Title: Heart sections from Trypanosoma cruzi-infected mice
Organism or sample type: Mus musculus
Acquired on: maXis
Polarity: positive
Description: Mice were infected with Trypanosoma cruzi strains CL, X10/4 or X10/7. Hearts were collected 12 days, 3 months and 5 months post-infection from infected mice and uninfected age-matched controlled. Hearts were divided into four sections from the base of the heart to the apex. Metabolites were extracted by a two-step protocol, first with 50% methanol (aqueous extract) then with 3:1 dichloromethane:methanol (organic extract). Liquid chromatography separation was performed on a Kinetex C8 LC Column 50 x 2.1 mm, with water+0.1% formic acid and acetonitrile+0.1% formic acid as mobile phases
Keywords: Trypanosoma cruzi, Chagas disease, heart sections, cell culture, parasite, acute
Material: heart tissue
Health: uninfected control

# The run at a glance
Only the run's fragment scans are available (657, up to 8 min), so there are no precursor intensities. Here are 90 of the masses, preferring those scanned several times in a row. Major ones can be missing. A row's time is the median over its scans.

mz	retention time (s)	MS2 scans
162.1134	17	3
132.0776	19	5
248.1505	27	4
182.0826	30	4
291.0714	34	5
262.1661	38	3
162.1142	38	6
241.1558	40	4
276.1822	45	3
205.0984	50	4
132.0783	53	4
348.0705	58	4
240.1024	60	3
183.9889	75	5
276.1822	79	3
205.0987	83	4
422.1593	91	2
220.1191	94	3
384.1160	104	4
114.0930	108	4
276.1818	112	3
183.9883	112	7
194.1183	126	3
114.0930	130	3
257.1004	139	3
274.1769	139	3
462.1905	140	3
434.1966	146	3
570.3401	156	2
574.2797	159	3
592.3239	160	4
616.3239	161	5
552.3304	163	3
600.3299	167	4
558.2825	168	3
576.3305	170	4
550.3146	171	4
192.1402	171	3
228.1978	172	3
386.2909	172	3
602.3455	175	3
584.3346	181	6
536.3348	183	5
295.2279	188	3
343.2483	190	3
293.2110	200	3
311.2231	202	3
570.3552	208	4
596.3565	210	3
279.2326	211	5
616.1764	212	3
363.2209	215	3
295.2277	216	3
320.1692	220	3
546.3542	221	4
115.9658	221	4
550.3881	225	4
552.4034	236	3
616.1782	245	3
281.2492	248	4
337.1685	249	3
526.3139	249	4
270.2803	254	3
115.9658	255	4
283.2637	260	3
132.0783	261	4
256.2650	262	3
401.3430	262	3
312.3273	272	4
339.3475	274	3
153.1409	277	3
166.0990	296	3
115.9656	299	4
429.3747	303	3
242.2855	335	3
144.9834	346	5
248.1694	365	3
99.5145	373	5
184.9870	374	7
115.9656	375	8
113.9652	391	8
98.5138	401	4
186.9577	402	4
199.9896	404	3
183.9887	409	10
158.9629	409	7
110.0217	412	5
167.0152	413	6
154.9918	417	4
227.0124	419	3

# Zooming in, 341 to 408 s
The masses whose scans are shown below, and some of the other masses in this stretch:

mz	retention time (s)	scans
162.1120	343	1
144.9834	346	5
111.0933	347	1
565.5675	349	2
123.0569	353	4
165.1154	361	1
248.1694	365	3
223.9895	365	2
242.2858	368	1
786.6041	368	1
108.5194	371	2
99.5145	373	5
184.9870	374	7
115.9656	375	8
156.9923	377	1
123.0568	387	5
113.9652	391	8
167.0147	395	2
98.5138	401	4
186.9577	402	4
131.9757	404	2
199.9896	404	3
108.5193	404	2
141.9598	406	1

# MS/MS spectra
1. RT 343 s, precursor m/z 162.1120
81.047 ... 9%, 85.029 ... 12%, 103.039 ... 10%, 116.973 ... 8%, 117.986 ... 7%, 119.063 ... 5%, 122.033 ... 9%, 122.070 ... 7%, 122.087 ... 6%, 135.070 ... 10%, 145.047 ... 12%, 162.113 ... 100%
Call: Tentative composition C7H16NO3+.

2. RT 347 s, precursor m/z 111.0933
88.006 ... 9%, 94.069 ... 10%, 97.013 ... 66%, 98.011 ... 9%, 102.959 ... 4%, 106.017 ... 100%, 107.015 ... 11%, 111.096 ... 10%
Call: Tentative composition C6H11N2+. Much of the strong signal is not assigned to this ion.

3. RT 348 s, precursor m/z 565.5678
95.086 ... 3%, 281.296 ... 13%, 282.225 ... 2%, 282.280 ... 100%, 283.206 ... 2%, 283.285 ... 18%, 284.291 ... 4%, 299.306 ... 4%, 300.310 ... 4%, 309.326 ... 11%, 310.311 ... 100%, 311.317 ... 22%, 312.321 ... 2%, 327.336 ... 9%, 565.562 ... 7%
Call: Likely N-[2-(hexadecanoylamino)ethyl]octadecanamide, CCCCCCCCCCCCCCCCCC(=O)NCCNC(=O)CCCCCCCCCCCCCCC or a close isomer (C36H72N2O2, [M+H]+).
Fragment ions:
- 281.296 = C18H37N2+
- 282.280 = C18H36NO+
- 309.326 = C20H41N2+
- 310.311 = C20H40NO+
- 327.336 = C20H43N2O+

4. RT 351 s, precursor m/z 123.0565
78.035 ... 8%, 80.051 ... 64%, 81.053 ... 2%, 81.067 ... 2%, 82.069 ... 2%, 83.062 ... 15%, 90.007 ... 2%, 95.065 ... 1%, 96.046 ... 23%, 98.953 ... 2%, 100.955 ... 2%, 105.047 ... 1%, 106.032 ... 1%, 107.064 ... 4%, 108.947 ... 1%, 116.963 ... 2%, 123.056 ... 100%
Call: Likely Nicotinamide, NC(=O)c1cccnc1 (C6H6N2O, [M+H]+). Likely class: Pyridines and derivatives.
Ranked candidates for C6H6N2O [M+H]+:
- Nicotinamide, NC(=O)c1cccnc1, p=0.87
- not listed, p=0.13
Fragment ions:
- 78.035 = C5H4N+
- 80.051 = C5H6N+
- 96.046 = C5H6NO+
- 123.056 = C6H7N2O+ precursor

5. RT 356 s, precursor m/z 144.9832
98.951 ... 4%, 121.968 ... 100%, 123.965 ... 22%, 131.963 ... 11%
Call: Tentative composition C5H2N2NaS+. This scan alone may not settle the call. Much of the strong signal is not assigned to this ion.

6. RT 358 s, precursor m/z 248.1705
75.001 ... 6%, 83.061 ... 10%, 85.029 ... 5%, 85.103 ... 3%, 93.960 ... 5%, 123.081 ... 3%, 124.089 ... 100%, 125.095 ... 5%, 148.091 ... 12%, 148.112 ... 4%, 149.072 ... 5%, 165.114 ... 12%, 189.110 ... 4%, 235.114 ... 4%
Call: Tentative composition C12H19N6+. What was isolated is the M+1 isotope of that ion.

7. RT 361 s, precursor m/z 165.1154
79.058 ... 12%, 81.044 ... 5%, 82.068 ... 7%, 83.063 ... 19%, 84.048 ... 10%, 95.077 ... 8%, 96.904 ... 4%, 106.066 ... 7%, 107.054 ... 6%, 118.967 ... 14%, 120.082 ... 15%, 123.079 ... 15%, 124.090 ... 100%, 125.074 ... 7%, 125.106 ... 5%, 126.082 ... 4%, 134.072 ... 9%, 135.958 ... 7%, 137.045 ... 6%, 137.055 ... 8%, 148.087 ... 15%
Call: Tentative composition C8H13N4+. This scan alone may not settle the call.
Fragment ions:
- 81.044 = C4H5N2+
- 83.063 = C4H7N2+
- 106.066 = C7H8N+
- 124.090 = C6H10N3+
- 134.072 = C7H8N3+
- 148.087 = C8H10N3+

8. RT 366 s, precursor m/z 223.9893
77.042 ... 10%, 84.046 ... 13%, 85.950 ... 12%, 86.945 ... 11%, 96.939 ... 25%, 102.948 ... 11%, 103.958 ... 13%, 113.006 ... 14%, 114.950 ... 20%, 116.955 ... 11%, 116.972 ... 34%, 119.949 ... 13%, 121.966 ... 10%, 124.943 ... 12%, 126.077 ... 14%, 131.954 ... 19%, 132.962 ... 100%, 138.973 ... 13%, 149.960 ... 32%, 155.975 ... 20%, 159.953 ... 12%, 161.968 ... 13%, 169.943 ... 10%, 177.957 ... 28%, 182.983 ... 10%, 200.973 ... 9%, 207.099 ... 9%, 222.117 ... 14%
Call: Likely inorganic or metal-containing ion. This scan alone may not settle the call.

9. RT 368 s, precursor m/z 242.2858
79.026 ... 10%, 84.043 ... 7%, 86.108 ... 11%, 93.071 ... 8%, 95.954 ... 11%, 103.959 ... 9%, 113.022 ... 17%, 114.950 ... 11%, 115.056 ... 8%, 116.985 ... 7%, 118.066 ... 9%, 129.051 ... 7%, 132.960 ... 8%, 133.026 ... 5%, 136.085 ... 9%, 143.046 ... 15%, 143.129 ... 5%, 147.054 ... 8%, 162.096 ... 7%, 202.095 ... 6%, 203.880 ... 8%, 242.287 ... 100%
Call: Tentative composition C16H36N+. This scan alone may not settle the call.

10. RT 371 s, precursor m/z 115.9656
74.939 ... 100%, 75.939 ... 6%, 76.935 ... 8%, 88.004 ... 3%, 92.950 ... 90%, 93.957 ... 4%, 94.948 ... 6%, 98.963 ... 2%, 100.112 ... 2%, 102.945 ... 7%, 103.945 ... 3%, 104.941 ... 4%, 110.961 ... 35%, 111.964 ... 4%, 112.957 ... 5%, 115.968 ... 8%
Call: Likely inorganic or metal-containing ion.

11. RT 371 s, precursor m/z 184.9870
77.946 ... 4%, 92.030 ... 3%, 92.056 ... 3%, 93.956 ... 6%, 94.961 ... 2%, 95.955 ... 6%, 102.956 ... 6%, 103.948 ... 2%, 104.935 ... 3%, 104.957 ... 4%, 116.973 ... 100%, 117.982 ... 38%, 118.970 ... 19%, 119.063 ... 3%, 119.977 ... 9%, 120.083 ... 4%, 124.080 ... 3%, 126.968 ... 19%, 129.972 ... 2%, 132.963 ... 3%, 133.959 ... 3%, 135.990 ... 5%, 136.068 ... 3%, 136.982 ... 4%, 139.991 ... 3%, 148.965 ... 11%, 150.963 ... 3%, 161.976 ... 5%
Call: Likely inorganic or metal-containing ion.

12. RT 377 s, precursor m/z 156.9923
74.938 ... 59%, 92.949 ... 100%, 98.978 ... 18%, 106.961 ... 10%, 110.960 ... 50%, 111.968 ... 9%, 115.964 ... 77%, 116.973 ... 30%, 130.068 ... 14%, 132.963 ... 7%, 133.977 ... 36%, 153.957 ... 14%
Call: Likely inorganic or metal-containing ion.

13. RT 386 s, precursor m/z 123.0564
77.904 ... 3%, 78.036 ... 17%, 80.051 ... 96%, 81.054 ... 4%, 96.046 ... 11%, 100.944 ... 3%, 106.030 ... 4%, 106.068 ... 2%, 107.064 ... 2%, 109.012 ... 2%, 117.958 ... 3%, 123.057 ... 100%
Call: Likely Nicotinamide, NC(=O)c1cccnc1 (C6H6N2O, [M+H]+). Likely class: Pyridines and derivatives.
Ranked candidates for C6H6N2O [M+H]+:
- Nicotinamide, NC(=O)c1cccnc1, p=0.89
- not listed, p=0.11
Fragment ions:
- 78.036 = C5H4N+
- 80.051 = C5H6N+
- 96.046 = C5H6NO+
- 106.030 = C6H4NO+
- 123.057 = C6H7N2O+ precursor

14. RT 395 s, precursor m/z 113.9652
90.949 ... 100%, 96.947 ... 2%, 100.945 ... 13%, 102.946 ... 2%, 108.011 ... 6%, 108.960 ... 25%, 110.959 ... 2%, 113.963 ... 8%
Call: Likely iron adduct ion: FeC2H4NO+. This scan alone may not settle the call.

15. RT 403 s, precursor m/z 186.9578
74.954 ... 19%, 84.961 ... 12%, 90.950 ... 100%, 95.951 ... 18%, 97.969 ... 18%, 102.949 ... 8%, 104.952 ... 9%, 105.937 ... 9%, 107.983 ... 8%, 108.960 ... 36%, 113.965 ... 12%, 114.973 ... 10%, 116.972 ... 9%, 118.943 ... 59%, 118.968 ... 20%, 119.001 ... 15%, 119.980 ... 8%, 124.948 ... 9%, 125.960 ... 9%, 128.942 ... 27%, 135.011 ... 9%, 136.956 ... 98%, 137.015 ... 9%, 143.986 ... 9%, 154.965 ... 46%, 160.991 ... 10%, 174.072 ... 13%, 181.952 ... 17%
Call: Likely inorganic or metal-containing ion.

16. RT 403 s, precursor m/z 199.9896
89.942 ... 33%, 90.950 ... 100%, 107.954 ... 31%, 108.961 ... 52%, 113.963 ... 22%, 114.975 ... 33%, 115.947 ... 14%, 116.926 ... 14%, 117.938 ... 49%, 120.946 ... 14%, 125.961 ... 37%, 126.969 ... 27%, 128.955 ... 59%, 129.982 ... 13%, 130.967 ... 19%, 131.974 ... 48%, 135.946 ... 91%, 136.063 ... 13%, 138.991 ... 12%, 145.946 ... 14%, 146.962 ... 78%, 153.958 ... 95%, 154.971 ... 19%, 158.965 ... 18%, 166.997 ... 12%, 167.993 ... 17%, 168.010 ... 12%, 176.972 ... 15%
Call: Likely inorganic or metal-containing ion.

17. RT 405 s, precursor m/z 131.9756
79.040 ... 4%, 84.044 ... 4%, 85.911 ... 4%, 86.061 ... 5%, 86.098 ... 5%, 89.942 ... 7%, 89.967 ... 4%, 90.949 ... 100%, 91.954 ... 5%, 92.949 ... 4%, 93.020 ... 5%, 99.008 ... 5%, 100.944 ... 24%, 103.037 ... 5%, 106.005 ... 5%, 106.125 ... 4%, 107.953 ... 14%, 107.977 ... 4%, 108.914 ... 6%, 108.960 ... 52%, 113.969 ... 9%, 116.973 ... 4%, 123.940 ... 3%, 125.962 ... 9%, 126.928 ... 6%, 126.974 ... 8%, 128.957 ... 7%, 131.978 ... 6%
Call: Likely inorganic or metal-containing ion.

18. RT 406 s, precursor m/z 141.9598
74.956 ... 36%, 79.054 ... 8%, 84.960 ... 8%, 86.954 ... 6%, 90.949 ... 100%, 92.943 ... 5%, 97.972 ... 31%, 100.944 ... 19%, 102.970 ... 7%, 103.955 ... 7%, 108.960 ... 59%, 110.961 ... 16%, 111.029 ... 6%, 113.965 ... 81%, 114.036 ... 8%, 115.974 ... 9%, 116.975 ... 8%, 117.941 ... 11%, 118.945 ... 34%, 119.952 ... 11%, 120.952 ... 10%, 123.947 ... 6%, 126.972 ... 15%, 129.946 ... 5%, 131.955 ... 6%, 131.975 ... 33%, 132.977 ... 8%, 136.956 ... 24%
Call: Likely inorganic or metal-containing ion.

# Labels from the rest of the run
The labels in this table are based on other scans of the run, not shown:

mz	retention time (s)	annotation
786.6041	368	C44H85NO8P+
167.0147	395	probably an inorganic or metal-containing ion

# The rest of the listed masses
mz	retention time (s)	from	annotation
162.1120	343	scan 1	tentatively C7H16NO3+
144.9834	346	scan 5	tentatively C5H2N2NaS+ (the spectrum may be mixed)
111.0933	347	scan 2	tentatively C6H11N2+ (the spectrum may be mixed)
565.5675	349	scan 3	likely N-[2-(hexadecanoylamino)ethyl]octadecanamide or an isomer, C36H72N2O2 [M+H]+, usually a lab contaminant
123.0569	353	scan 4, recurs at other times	likely Nicotinamide, C6H6N2O [M+H]+ (perhaps background, or a peak's tail)
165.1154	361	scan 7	tentatively C8H13N4+
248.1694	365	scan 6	perhaps an isotope peak of C12H19N6+
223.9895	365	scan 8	probably an inorganic or metal-containing ion
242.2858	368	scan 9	tentatively C16H36N+
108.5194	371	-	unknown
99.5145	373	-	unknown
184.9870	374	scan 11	probably an inorganic or metal-containing ion
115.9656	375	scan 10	probably an inorganic or metal-containing ion
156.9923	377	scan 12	probably an inorganic or metal-containing ion
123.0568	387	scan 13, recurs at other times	likely Nicotinamide, C6H6N2O [M+H]+ (perhaps background, or a peak's tail)
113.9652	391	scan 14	probably an iron adduct ion
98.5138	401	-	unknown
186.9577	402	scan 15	probably an inorganic or metal-containing ion
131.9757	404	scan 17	probably an inorganic or metal-containing ion
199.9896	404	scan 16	probably an inorganic or metal-containing ion
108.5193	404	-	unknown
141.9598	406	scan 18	probably an inorganic or metal-containing ion